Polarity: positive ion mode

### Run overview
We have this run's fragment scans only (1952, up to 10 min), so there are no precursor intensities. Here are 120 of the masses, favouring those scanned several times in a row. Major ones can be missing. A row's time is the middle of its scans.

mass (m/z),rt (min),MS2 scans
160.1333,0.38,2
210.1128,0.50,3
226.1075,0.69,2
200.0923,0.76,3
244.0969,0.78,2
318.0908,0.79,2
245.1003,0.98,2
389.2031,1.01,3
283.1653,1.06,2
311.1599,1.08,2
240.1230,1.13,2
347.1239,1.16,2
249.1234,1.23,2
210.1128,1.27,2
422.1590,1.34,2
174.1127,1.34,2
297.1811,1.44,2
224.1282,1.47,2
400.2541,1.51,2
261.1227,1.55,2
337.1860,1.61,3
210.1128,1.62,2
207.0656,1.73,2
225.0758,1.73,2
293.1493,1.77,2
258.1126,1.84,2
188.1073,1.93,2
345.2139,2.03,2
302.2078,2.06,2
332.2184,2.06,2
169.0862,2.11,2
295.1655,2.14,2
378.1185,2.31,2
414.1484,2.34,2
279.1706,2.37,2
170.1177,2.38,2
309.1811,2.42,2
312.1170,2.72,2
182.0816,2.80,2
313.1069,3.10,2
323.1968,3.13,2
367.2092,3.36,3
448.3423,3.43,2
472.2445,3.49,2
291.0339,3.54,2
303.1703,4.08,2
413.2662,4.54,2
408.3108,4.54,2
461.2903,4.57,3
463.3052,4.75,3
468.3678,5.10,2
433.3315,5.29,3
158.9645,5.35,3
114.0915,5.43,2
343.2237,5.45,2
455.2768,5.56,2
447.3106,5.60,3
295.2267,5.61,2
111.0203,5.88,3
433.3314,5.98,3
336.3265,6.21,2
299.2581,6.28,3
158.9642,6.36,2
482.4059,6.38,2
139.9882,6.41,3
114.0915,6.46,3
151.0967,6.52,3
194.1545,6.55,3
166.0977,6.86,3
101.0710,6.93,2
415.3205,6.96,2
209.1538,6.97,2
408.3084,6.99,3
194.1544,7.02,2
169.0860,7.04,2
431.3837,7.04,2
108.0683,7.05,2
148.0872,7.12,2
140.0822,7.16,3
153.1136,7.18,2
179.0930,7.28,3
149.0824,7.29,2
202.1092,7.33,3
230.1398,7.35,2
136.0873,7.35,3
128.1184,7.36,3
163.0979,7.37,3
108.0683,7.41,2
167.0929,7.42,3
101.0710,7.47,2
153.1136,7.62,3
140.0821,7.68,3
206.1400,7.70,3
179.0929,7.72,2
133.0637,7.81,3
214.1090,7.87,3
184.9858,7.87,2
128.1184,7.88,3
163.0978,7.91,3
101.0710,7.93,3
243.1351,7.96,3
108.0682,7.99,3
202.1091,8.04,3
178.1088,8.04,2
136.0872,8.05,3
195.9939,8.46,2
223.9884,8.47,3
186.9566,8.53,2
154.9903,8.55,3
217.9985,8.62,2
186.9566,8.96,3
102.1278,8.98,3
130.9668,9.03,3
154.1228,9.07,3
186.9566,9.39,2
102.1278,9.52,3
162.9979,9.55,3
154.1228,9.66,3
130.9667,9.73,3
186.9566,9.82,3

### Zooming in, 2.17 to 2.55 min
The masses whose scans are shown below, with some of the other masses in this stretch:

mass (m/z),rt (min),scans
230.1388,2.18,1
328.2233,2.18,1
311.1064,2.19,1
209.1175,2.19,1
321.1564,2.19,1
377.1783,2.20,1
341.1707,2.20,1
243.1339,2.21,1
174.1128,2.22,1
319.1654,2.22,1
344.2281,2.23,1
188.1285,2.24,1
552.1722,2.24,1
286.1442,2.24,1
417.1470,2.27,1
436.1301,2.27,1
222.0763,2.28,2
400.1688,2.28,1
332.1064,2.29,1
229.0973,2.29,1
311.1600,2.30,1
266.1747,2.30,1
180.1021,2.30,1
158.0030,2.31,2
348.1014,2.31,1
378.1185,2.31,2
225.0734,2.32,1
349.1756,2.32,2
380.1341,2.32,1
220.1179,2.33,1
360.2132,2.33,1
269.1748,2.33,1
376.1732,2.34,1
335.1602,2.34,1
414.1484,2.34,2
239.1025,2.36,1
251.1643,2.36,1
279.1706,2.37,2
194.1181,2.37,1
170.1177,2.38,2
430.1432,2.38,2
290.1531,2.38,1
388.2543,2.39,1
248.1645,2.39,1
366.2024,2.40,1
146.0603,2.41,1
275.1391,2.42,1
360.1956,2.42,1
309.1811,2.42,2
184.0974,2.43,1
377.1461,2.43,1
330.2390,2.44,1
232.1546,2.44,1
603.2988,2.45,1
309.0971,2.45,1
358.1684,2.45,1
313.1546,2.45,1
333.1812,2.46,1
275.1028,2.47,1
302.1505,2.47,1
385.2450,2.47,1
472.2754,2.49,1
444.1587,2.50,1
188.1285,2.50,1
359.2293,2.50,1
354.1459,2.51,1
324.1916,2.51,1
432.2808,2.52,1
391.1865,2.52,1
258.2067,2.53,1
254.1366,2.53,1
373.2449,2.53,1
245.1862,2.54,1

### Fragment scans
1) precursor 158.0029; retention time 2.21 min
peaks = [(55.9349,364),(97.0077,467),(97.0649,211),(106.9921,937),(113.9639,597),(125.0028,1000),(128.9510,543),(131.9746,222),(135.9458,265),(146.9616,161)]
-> Probably not a sample metabolite as such: iron adduct ion, FeC5H10O2+. A better scan would help confirm this.

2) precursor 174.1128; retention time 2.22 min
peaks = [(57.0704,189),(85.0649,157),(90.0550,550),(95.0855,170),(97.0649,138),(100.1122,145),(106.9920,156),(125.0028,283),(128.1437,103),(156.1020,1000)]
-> The ion is C8H16NO3+.
Peak assignments:
  57.0704: C4H9+ (C4H7NO3 lost)
  85.0649: C5H9O+ (C3H7NO2 lost)
  90.0550: C3H8NO2+ (C5H8O lost)
  95.0855: C7H11+ (CH5NO3 lost)
  97.0649: C6H9O+ (C2H7NO2 lost)
  100.1122: C6H14N+ (C2H2O3 lost)
  156.1020: C8H14NO2+ (H2O lost)

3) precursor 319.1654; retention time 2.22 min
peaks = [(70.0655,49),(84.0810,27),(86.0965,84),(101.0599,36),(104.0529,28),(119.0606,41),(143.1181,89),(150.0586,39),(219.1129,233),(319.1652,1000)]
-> Tentative composition C17H23N2O4+.
Peak assignments:
  70.0655: C4H8N+
  84.0810: C5H10N+
  86.0965: C5H12N+
  101.0599: C5H9O2+
  119.0606: C7H7N2+
  143.1181: C7H15N2O+ (C10H8O3 lost)
  219.1129: C12H15N2O2+ (C5H8O2 lost)
  319.1652: C17H23N2O4+ (precursor)
Candidates for C17H23N2O4 [M]+, with the chance of each:
  O=C(O)CCCCn1c[n+](CCCCC(=O)O)c2ccccc21 (in silico): 0.15
  other: 0.85

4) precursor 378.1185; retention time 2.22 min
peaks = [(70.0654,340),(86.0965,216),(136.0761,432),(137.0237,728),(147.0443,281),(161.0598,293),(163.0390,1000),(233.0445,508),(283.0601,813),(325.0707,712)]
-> The ion is C18H20NO8+.
Peak assignments:
  137.0237: C7H5O3+
  147.0443: C9H7O2+
  161.0598: C10H9O2+
  163.0390: C9H7O3+
  233.0445: C12H9O5+ (C6H11NO3 lost)
  283.0601: C16H11O5+
  325.0707: C18H13O6+ (2 H2O + NH3 lost)

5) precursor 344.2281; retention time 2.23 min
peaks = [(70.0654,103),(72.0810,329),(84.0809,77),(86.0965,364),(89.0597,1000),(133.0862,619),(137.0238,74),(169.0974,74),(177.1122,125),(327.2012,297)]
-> The ion is C14H34NO8+.
Peak assignments:
  89.0597: C4H9O2+
  133.0862: C6H13O3+
  137.0238: C7H5O3+
  177.1122: C8H17O4+
  327.2012: C14H31O8+ (NH3 lost)

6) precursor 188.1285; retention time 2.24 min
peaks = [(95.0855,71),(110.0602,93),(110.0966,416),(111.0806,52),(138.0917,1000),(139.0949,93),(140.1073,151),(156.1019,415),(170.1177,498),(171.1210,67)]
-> Likely formula C9H17NO3 ([M+H]+, ion C9H18NO3+).
Peak assignments:
  95.0855: C7H11+ (C2H7NO3 lost)
  110.0602: C6H8NO+
  110.0966: C7H12N+ (C2H6O3 lost)
  111.0806: C7H11O+ (C2H7NO2 lost)
  138.0917: C8H12NO+
  140.1073: C8H14NO+ (CH4O2 lost)
  156.1019: C8H14NO2+ (CH4O lost)
  170.1177: C9H16NO2+ (H2O lost)

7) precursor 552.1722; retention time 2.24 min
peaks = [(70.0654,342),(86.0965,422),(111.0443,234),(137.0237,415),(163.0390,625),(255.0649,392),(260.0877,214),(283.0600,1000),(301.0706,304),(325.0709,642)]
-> Tentative composition C25H30NO13+.
Peak assignments:
  111.0443: C6H7O2+
  137.0237: C7H5O3+
  163.0390: C9H7O3+
  255.0649: C15H11O4+
  283.0600: C16H11O5+
  301.0706: C16H13O6+
  325.0709: C18H13O6+

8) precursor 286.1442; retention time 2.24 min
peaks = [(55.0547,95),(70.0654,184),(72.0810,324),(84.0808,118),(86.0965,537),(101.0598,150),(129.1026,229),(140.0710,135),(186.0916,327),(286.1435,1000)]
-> The ion is C17H20NO3+.
Peak assignments:
  55.0547: C4H7+
  70.0654: C4H8N+
  72.0810: C4H10N+
  84.0808: C5H10N+
  86.0965: C5H12N+
  101.0598: C5H9O2+ (C12H11NO lost)
  140.0710: C7H10NO2+ (C10H10O lost)
  186.0916: C12H12NO+ (C5H8O2 lost)
  286.1435: C17H20NO3+ (precursor)

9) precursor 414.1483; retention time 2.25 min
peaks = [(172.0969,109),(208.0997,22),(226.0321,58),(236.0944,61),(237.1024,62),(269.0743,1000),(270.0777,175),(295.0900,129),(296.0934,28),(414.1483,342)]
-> Likely formula C21H23N3O4S ([M+H]+, ion C21H24N3O4S+).
Peak assignments:
  172.0969: C8H14NO3+
  226.0321: C13H8NOS+ (C8H16N2O3 lost)
  237.1024: C15H13N2O+ (C6H11NO3S lost)
  269.0743: C15H13N2OS+ (C6H11NO3 lost)
  295.0900: C17H15N2OS+ (C4H9NO3 lost)
  414.1483: C21H24N3O4S+ (precursor)
Candidates for C21H23N3O4S [M+H]+, with the chance of each:
  O=C(O)COCCN1CCN(C2=Nc3ccc(O)cc3Sc3ccccc32)CC1 (in silico): 0.17
  other: 0.83

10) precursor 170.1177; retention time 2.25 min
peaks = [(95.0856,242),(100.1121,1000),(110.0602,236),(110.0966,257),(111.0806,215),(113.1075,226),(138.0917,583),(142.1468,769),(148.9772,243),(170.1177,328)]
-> The ion is C9H16NO2+. Possibly formed in the source.
Peak assignments:
  95.0856: C7H11+ (C2H5NO2 lost)
  100.1121: C6H14N+ (C3H2O2 lost)
  110.0602: C6H8NO+ (C3H8O lost)
  110.0966: C7H12N+ (C2H4O2 lost)
  111.0806: C7H11O+ (C2H5NO lost)
  138.0917: C8H12NO+ (CH4O lost)
  170.1177: C9H16NO2+ (precursor)

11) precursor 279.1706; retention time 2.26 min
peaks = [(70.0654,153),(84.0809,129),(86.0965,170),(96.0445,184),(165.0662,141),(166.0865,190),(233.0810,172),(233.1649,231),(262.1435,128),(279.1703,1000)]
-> Tentative composition C15H23N2O3+.
Peak assignments:
  70.0654: C4H8N+
  84.0809: C5H10N+ (C10H13NO3 lost)
  86.0965: C5H12N+ (C10H11NO3 lost)
  96.0445: C5H6NO+ (C10H17NO2 lost)
  165.0662: C8H9N2O2+ (C7H14O lost)
  166.0865: C9H12NO2+ (C6H11NO lost)
  233.1649: C14H21N2O+ (CH2O2 lost)
  262.1435: C15H20NO3+ (NH3 lost)
  279.1703: C15H23N2O3+ (precursor)

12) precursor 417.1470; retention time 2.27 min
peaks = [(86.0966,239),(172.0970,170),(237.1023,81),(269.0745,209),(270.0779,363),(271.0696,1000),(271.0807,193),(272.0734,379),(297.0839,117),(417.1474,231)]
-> Low-mass fragments fit 172.0970 C8H14NO3+, 86.0966 C5H12N+. Often a marker: 86.0966 (leucine or isoleucine immonium); isomers are possible.

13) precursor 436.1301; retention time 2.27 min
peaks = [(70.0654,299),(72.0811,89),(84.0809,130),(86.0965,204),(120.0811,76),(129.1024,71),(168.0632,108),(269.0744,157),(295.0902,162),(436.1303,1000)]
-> Comes out with scan 9, and together they fit one molecule, C21H23N3O4S, as [M+H]+ there and [M+Na]+ here. The ion is then C21H23N3NaO4S+.
Peak assignments:
  70.0654: C4H8N+
  72.0811: C4H10N+
  84.0809: C5H10N+
  86.0965: C5H12N+
  120.0811: C8H10N+
  129.1024: C6H13N2O+
  168.0632: C6H11NNaO3+
  269.0744: C15H13N2OS+ (C6H10NNaO3 lost)
  295.0902: C17H15N2OS+ (C4H8NNaO3 lost)
  436.1303: C21H23N3NaO4S+ (precursor)

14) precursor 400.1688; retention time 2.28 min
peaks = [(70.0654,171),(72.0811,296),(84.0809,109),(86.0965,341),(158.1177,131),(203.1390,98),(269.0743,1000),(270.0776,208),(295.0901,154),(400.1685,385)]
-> Likely formula C21H25N3O3S ([M+H]+, ion C21H26N3O3S+). Likely class: Benzothiazepines.
Peak assignments:
  70.0654: C4H8N+
  72.0811: C4H10N+
  84.0809: C5H10N+
  86.0965: C5H12N+
  158.1177: C8H16NO2+
  203.1390: C9H19N2O3+ (C12H7NS lost)
  269.0743: C15H13N2OS+ (C6H13NO2 lost)
  295.0901: C17H15N2OS+ (C4H11NO2 lost)
  400.1685: C21H26N3O3S+ (precursor)
Candidates for C21H25N3O3S [M+H]+, with the chance of each:
  7-Hydroxy Quetiapine, OCCOCCN1CCN(C2=Nc3ccc(O)cc3Sc3ccccc32)CC1: 0.39
  Quetiapine Sulfoxide, [O-][S+]1c2ccccc2N=C(N2CCN(CCOCCO)CC2)c2ccccc21: 0.08
  OCCOCCN1CCN(C2=Nc3cc(O)ccc3Sc3ccccc32)CC1: 0.05
  other: 0.48

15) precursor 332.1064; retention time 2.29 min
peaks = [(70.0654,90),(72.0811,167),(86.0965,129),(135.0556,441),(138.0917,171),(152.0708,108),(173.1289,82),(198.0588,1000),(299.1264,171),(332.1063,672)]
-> Likely formula C16H17N3O3S ([M+H]+, ion C16H18N3O3S+).
Peak assignments:
  70.0654: C4H8N+
  72.0811: C4H10N+
  86.0965: C5H12N+
  135.0556: C7H7N2O+ (C9H11NO2S lost)
  138.0917: C8H12NO+ (C8H6N2O2S lost)
  152.0708: C8H10NO2+ (C8H8N2OS lost)
  198.0588: C9H12NO2S+ (C7H6N2O lost)
  299.1264: C16H17N3O3+•
  332.1063: C16H18N3O3S+ (precursor)
Candidates for C16H17N3O3S [M+H]+, with the chance of each:
  COc1c(CO)cnc(CSc2nc3ccc(O)cc3[nH]2)c1C (in silico): 0.15
  COc1c(C)cnc(CSc2nc3ccc(O)cc3[nH]2)c1OC: 0.08
  other: 0.77

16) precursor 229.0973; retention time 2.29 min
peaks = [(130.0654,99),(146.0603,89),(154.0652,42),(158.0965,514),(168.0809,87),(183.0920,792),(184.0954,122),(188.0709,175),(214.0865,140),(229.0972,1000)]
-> The ion is C13H13N2O2+.
Peak assignments:
  130.0654: C9H8N+ (C4H5NO2 lost)
  146.0603: C9H8NO+ (C4H5NO lost)
  154.0652: C11H8N+ (C2H5NO2 lost)
  158.0965: C11H12N+ (C2HNO2 lost)
  168.0809: C12H10N+ (CH3NO2 lost)
  183.0920: C12H11N2+ (CH2O2 lost)
  188.0709: C11H10NO2+ (C2H3N lost)
  229.0972: C13H13N2O2+ (precursor)

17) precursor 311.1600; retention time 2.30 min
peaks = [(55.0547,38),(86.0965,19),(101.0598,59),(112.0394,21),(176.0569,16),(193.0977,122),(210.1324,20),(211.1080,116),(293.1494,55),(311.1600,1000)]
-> Tentative composition C15H23N2O5+.
Peak assignments:
  55.0547: C4H7+
  86.0965: C5H12N+
  101.0598: C5H9O2+
  112.0394: C5H6NO2+ (C10H17NO3 lost)
  193.0977: C10H13N2O2+ (C5H10O3 lost)
  211.1080: C10H15N2O3+ (C5H8O2 lost)
  293.1494: C15H21N2O4+ (H2O lost)
  311.1600: C15H23N2O5+ (precursor)
Candidates for C15H22N2O5 [M+H]+, with the chance of each:
  5-[[3-(4-carboxybutoxy)-2-pyridinyl]amino]pentanoic acid, O=C(O)CCCCNc1ncccc1OCCCCC(=O)O: 0.31
  O=C(O)CCCCN(CCCCC(=O)O)c1ncccc1O (in silico): 0.03
  other: 0.66

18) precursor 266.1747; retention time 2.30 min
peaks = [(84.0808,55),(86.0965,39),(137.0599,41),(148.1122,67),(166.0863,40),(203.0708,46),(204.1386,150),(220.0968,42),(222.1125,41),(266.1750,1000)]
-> Tentative composition C15H24NO3+.
Peak assignments:
  84.0808: C5H10N+ (C10H14O3 lost)
  86.0965: C5H12N+ (C10H12O3 lost)
  137.0599: C8H9O2+ (C7H15NO lost)
  148.1122: C10H14N+ (C5H10O3 lost)
  166.0863: C9H12NO2+ (C6H12O lost)
  204.1386: C13H18NO+ (C2H6O2 lost)
  222.1125: C12H16NO3+ (C3H8 lost)
  266.1750: C15H24NO3+ (precursor)

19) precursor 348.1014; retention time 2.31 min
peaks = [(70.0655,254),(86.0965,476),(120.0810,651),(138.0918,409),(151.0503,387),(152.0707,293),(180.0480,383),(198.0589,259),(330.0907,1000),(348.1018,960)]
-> Likely formula C16H17N3O4S ([M+H]+, ion C16H18N3O4S+). Likely class: Benzimidazoles.
Peak assignments:
  70.0655: C4H8N+
  86.0965: C5H12N+
  120.0810: C8H10N+
  138.0918: C8H12NO+
  151.0503: C7H7N2O2+ (C9H11NO2S lost)
  152.0707: C8H10NO2+ (C8H8N2O2S lost)
  180.0480: C9H10NOS+ (C7H8N2O3 lost)
  198.0589: C9H12NO2S+ (C7H6N2O2 lost)
  330.0907: C16H16N3O3S+ (H2O lost)
  348.1018: C16H18N3O4S+ (precursor)

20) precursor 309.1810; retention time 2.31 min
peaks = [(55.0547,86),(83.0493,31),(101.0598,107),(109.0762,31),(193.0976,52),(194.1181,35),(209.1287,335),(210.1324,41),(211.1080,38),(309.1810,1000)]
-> Likely formula C16H24N2O4 ([M+H]+, ion C16H25N2O4+). Likely class: Carboxylic acids and derivatives. A better scan would help confirm this.
Peak assignments:
  55.0547: C4H7+
  83.0493: C5H7O+
  101.0598: C5H9O2+
  109.0762: C6H9N2+
  193.0976: C10H13N2O2+ (C6H12O2 lost)
  194.1181: C11H16NO2+ (C5H9NO2 lost)
  209.1287: C11H17N2O2+ (C5H8O2 lost)
  211.1080: C10H15N2O3+ (C6H10O lost)
  309.1810: C16H25N2O4+ (precursor)
Candidates for C16H24N2O4 [M+H]+, with the chance of each:
  CC(=O)NC(C(=O)NC(CO)Cc1ccc(O)cc1)C(C)C (in silico): 0.15
  other: 0.85

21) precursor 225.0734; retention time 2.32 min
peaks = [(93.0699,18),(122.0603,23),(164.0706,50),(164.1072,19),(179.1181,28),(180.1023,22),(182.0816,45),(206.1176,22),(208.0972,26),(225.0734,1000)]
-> Low-mass fragments fit 122.0603 C7H8NO+, 93.0699 C7H9+.

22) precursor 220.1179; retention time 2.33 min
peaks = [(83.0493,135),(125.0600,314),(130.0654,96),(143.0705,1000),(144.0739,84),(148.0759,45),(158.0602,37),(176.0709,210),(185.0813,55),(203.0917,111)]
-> The ion is C9H18NO5+.
Peak assignments:
  83.0493: C5H7O+ (C4H11NO4 lost)
  125.0600: C7H9O2+
  143.0705: C7H11O3+ (C2H7NO2 lost)
  185.0813: C9H13O4+ (H2O + NH3 lost)
  203.0917: C9H15O5+ (NH3 lost)

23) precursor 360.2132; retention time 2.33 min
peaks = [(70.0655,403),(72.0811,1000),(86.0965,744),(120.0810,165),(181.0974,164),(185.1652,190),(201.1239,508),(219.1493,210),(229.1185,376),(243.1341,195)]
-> Likely formula C16H29N3O6 ([M+H]+, ion C16H30N3O6+).
Peak assignments:
  70.0655: C4H8N+
  72.0811: C4H10N+
  86.0965: C5H12N+
  120.0810: C8H10N+
  181.0974: C9H13N2O2+ (C7H17NO4 lost)
  185.1652: C10H21N2O+ (C6H9NO5 lost)
  201.1239: C9H17N2O3+ (C7H13NO3 lost)
  219.1493: C13H19N2O+
  229.1185: C10H17N2O4+ (C6H13NO2 lost)
  243.1341: C11H19N2O4+ (C5H11NO2 lost)
Candidates for C16H29N3O6 [M+H]+, with the chance of each:
  Val-Glu-Ile, CCC(C)C(NC(=O)C(CCC(=O)O)NC(=O)C(N)C(C)C)C(=O)O: 0.07
  Glu-Val-Ile, CCC(C)C(NC(=O)C(NC(=O)C(N)CCC(=O)O)C(C)C)C(=O)O: 0.03
  other: 0.90

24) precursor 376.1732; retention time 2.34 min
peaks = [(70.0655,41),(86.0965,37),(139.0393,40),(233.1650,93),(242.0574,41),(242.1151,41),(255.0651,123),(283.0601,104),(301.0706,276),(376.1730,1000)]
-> The ion is C18H27NNaO6+. Another ion of the same compound would help confirm this.

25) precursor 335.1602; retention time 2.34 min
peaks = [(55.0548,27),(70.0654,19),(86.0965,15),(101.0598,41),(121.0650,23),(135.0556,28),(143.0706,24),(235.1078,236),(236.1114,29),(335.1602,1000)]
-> Tentative composition C17H23N2O5+. A better scan would help confirm this.
Peak assignments:
  55.0548: C4H7+
  70.0654: C4H8N+
  86.0965: C5H12N+
  101.0598: C5H9O2+
  121.0650: C8H9O+
  135.0556: C7H7N2O+
  143.0706: C7H11O3+ (C10H12N2O2 lost)
  235.1078: C12H15N2O3+ (C5H8O2 lost)
  335.1602: C17H23N2O5+ (precursor)

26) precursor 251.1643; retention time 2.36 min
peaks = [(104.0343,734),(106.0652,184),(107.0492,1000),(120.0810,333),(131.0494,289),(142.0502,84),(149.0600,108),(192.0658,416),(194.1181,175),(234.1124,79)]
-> Low-mass fragments fit 107.0492 C7H7O+.

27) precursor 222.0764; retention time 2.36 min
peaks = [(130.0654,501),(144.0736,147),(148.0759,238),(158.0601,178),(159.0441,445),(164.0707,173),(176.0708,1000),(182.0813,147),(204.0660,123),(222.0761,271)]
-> The ion is C11H12NO4+.
Peak assignments:
  130.0654: C9H8N+ (C2H4O4 lost)
  148.0759: C9H10NO+ (C2H2O3 lost)
  158.0601: C10H8NO+ (CH2O2 + H2O lost)
  159.0441: C10H7O2+ (CH5NO2 lost)
  164.0707: C9H10NO2+ (C2H2O2 lost)
  176.0708: C10H10NO2+ (CH2O2 lost)
  204.0660: C11H10NO3+ (H2O lost)
  222.0761: C11H12NO4+ (precursor)

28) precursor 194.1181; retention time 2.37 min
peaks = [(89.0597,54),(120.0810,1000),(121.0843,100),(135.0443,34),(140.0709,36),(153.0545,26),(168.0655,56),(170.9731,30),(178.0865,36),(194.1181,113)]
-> [M+H]+ of C11H15NO2, probably Ethyl L-phenylalanate, CCOC(=O)C(N)Cc1ccccc1. Likely class: Carboxylic acids and derivatives.
Peak assignments:
  120.0810: C8H10N+ phenylalanine immonium
  194.1181: C11H16NO2+ (precursor)
Candidates for C11H15NO2 [M+H]+, with the chance of each:
  Ethyl L-phenylalanate, CCOC(=O)C(N)Cc1ccccc1: 0.78
  other: 0.22

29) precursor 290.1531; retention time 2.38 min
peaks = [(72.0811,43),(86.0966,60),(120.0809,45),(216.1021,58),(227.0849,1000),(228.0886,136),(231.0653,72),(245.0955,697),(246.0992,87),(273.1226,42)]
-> Ranked ion formulas (unconfirmed): C12H24N3O3S+, score 0.20. Precursor loses C2H7N to 245.0955. Low-mass fragments fit 86.0966 C5H12N+.

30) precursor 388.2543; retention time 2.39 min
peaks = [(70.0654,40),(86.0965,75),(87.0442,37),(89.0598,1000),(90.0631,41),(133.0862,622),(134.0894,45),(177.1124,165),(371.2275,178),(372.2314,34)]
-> [M+NH4]+ of C16H34O9, probably Octaethylene glycol, OCCOCCOCCOCCOCCOCCOCCOCCO.
Peak assignments:
  89.0598: C4H9O2+ (*CCOCCO)
  133.0862: C6H13O3+ (*CCOCCOCCO)
  177.1124: C8H17O4+ (*CCOCCOCCOCCO)
  371.2275: C16H35O9+ (NH3 lost)
Candidates for C16H34O9 [M+NH4]+, with the chance of each:
  Octaethylene glycol, OCCOCCOCCOCCOCCOCCOCCOCCO: 0.89
  other: 0.11

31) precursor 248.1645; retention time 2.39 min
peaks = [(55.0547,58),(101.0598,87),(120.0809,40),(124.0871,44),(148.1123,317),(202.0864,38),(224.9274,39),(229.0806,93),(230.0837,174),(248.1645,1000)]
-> The ion is C15H22NO2+.
Peak assignments:
  55.0547: C4H7+ (C11H15NO2 lost)
  101.0598: C5H9O2+ (C10H13N lost)
  120.0809: C8H10N+ (C7H12O2 lost)
  148.1123: C10H14N+ (C5H8O2 lost)
  248.1645: C15H22NO2+ (precursor)

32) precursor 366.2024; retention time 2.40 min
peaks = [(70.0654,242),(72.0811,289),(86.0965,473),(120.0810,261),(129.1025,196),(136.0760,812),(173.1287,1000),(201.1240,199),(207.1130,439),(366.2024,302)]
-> Tentatively Thr-Val-Phe, CC(C)C(NC(=O)C(N)C(C)O)C(=O)NC(Cc1ccccc1)C(=O)O or a related isomer (C18H27N3O5, [M+H]+). Likely class: Polypeptides.
Peak assignments:
  70.0654: C4H8N+
  72.0811: C4H10N+
  86.0965: C5H12N+
  120.0810: C8H10N+
  129.1025: C6H13N2O+
  136.0760: C8H10NO+
  173.1287: C8H17N2O2+ (C10H11NO3 lost)
  201.1240: C9H17N2O3+ (C9H11NO2 lost)
  207.1130: C11H15N2O2+ (C7H13NO3 lost)
  366.2024: C18H28N3O5+ (precursor)

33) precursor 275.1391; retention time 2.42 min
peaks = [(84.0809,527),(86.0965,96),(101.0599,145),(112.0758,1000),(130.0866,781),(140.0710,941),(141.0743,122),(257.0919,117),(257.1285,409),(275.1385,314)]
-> Likely formula C15H18N2O3 ([M+H]+, ion C15H19N2O3+).
Peak assignments:
  84.0809: C5H10N+ (C10H9NO3 lost)
  86.0965: C5H12N+ (C10H7NO3 lost)
  101.0599: C5H9O2+ (C10H10N2O lost)
  112.0758: C6H10NO+ (C9H9NO2 lost)
  130.0866: C6H12NO2+ (C9H7NO lost)
  140.0710: C7H10NO2+ (C8H9NO lost)
  257.1285: C15H17N2O2+ (H2O lost)
  275.1385: C15H19N2O3+ (precursor)
Candidates for C15H18N2O3 [M+H]+, with the chance of each:
  O=C(O)CCCCNCC(=O)c1c[nH]c2ccccc12 (in silico): 0.10
  other: 0.90

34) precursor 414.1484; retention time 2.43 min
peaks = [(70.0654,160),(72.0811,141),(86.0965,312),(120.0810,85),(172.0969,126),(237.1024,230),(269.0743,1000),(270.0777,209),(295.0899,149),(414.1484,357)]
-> Likely formula C21H23N3O4S ([M+H]+, ion C21H24N3O4S+).
Peak assignments:
  70.0654: C4H8N+
  72.0811: C4H10N+
  86.0965: C5H12N+
  120.0810: C8H10N+
  172.0969: C8H14NO3+
  237.1024: C15H13N2O+ (C6H11NO3S lost)
  269.0743: C15H13N2OS+ (C6H11NO3 lost)
  295.0899: C17H15N2OS+ (C4H9NO3 lost)
  414.1484: C21H24N3O4S+ (precursor)
Candidates for C21H23N3O4S [M+H]+, with the chance of each:
  O=C(O)COCCN1CCN(C2=Nc3ccc(O)cc3Sc3ccccc32)CC1 (in silico): 0.07
  O=C(O)COCCN1CCN(C2=Nc3ccccc3Sc3ccc(O)cc32)CC1 (in silico): 0.03
  O=C(O)COCCN1CCN(C2=Nc3cccc(O)c3Sc3ccccc32)CC1 (in silico): 0.03
  other: 0.87

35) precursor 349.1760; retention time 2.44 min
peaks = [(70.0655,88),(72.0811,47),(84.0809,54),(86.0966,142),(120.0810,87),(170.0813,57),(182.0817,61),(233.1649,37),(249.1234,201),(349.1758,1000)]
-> Likely formula C18H24N2O5 ([M+H]+, ion C18H25N2O5+).
Peak assignments:
  70.0655: C4H8N+
  72.0811: C4H10N+
  84.0809: C5H10N+
  86.0966: C5H12N+
  120.0810: C8H10N+
  170.0813: C8H12NO3+ (C10H13NO2 lost)
  182.0817: C9H12NO3+ (C9H13NO2 lost)
  233.1649: C14H21N2O+ (C4H4O4 lost)
  249.1234: C13H17N2O3+ (C5H8O2 lost)
  349.1758: C18H25N2O5+ (precursor)

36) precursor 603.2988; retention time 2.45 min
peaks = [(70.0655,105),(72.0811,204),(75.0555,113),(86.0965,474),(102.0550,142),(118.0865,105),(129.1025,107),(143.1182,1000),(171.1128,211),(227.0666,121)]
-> The ion is C25H43N6O11+.
Peak assignments:
  70.0655: C4H8N+
  72.0811: C4H10N+
  75.0555: C2H7N2O+
  86.0965: C5H12N+
  102.0550: C4H8NO2+
  118.0865: C5H12NO2+
  129.1025: C6H13N2O+
  143.1182: C7H15N2O+
  171.1128: C8H15N2O2+
  227.0666: C9H11N2O5+

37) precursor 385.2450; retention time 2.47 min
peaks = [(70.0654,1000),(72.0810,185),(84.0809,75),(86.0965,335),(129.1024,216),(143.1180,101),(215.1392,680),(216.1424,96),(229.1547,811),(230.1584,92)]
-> Likely formula C18H32N4O5 ([M+H]+, ion C18H33N4O5+).
Peak assignments:
  70.0654: C4H8N+
  72.0810: C4H10N+
  84.0809: C5H10N+
  86.0965: C5H12N+
  129.1024: C6H13N2O+
  143.1180: C7H15N2O+
  215.1392: C10H19N2O3+ (C8H14N2O2 lost)
  229.1547: C11H21N2O3+ (C7H12N2O2 lost)

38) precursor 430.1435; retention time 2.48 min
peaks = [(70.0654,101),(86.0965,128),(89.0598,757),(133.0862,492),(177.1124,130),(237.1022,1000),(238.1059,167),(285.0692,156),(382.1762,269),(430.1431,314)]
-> Ranked ion formulas (unconfirmed): C21H24N3O5S+, score 0.76. Top candidate: [M+H]+ of C21H23N3O5S. Under C21H24N3O5S+: assigned ions: 382.1762 C21H24N3O4+, 285.0692 C15H13N2O2S+, 237.1022 C15H13N2O+, 86.0965 C5H12N+, 70.0654 C4H8N+.

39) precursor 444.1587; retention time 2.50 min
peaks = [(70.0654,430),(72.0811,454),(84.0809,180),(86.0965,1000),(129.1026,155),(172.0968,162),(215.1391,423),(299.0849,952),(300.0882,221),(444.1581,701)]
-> Ranked ion formulas (unconfirmed): C22H26N3O5S+, score 0.84. Top candidate: [M+H]+ of C22H25N3O5S. Under C22H26N3O5S+: fragment formulas: 299.0849 C16H15N2O2S+, 215.1391 C10H19N2O3+, 172.0968 C8H14NO3+, 129.1026 C6H13N2O+, 86.0965 C5H12N+, 84.0809 C5H10N+, 72.0811 C4H10N+, 70.0654 C4H8N+.

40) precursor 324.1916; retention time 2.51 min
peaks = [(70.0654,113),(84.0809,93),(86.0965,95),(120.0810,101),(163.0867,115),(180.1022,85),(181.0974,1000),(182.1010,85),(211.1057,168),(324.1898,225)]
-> C16H26N3O4+ fits the precursor's mass; [M+H]+ of C16H25N3O4. Structure not assigned.
Peak assignments:
  70.0654: C4H8N+
  84.0809: C5H10N+
  86.0965: C5H12N+
  120.0810: C8H10N+
  163.0867: C9H11N2O+ (C7H15NO3 lost)
  180.1022: C10H14NO2+ (C6H12N2O2 lost)
  181.0974: C9H13N2O2+ (C7H13NO2 lost)
  324.1898: C16H26N3O4+ (precursor)

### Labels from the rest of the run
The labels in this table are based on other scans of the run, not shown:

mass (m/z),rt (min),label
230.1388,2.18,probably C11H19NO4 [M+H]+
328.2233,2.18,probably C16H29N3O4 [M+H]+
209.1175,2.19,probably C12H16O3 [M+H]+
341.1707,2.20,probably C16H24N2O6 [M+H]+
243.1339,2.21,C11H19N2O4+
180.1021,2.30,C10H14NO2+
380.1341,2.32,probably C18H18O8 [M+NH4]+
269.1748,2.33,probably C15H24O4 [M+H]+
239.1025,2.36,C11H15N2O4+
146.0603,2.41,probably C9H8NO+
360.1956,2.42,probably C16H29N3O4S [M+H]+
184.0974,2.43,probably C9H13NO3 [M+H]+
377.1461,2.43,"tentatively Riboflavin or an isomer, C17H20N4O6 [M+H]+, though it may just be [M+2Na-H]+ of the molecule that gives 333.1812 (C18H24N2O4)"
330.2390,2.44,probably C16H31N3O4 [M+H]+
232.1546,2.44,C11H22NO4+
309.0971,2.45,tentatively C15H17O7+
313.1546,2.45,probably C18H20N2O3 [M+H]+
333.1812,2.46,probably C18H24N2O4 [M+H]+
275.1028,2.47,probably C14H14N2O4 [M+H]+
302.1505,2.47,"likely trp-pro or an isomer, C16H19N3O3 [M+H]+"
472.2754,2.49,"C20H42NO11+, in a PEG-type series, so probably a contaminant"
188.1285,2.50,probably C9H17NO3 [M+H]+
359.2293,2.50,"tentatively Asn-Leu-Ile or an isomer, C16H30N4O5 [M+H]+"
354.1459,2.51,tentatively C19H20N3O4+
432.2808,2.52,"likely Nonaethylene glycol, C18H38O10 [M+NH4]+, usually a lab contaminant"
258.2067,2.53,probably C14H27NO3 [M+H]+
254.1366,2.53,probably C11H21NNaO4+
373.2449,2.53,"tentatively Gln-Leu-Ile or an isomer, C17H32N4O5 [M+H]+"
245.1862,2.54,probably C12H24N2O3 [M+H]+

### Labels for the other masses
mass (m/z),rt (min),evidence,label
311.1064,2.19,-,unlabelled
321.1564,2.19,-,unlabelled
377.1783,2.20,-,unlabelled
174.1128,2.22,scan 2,C8H16NO3+
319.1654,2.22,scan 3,tentatively C17H23N2O4+
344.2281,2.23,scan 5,C14H34NO8+
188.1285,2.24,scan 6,probably C9H17NO3 [M+H]+
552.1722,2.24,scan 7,tentatively C25H30NO13+
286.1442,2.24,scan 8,C17H20NO3+
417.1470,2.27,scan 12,unlabelled
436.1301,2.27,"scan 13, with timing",probably [M+Na]+ of the molecule that gives 414.1484 (C21H23N3O4S)
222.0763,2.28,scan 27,C11H12NO4+
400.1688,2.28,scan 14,probably C21H25N3O3S [M+H]+
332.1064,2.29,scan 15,probably C16H17N3O3S [M+H]+
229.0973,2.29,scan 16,C13H13N2O2+
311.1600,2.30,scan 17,tentatively C15H23N2O5+
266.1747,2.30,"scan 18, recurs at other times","tentatively C15H24NO3+ (perhaps background, or a peak's tail)"
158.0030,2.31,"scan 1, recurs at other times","probably an iron adduct ion (perhaps background, or a peak's tail)"
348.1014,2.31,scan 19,probably C16H17N3O4S [M+H]+
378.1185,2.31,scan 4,C18H20NO8+
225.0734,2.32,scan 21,unlabelled
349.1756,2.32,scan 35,probably C18H24N2O5 [M+H]+
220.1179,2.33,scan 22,C9H18NO5+
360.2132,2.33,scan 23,probably C16H29N3O6 [M+H]+
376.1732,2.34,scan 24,probably C18H27NNaO6+
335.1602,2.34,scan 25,tentatively C17H23N2O5+
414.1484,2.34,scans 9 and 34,probably C21H23N3O4S [M+H]+
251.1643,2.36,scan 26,unlabelled
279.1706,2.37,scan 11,tentatively C15H23N2O3+
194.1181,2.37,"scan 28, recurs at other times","likely Ethyl L-phenylalanate, C11H15NO2 [M+H]+ (perhaps background, or a peak's tail)"
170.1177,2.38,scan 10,C9H16NO2+
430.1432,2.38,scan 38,unlabelled
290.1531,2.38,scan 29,unlabelled
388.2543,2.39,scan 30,"likely Octaethylene glycol, C16H34O9 [M+NH4]+, usually a lab contaminant"
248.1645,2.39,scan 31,C15H22NO2+
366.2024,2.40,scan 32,"tentatively Thr-Val-Phe or an isomer, C18H27N3O5 [M+H]+"
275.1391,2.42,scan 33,probably C15H18N2O3 [M+H]+
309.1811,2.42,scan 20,probably C16H24N2O4 [M+H]+
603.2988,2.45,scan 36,C25H43N6O11+
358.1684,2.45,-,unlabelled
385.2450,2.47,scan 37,probably C18H32N4O5 [M+H]+
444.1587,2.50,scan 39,unlabelled
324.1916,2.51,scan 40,probably C16H25N3O4 [M+H]+
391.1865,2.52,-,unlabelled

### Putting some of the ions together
- At 2.34 min, 2 masses probably come from one molecule, C21H23N3O4S: 414.1484 [M+H]+ and 436.1301 [M+Na]+.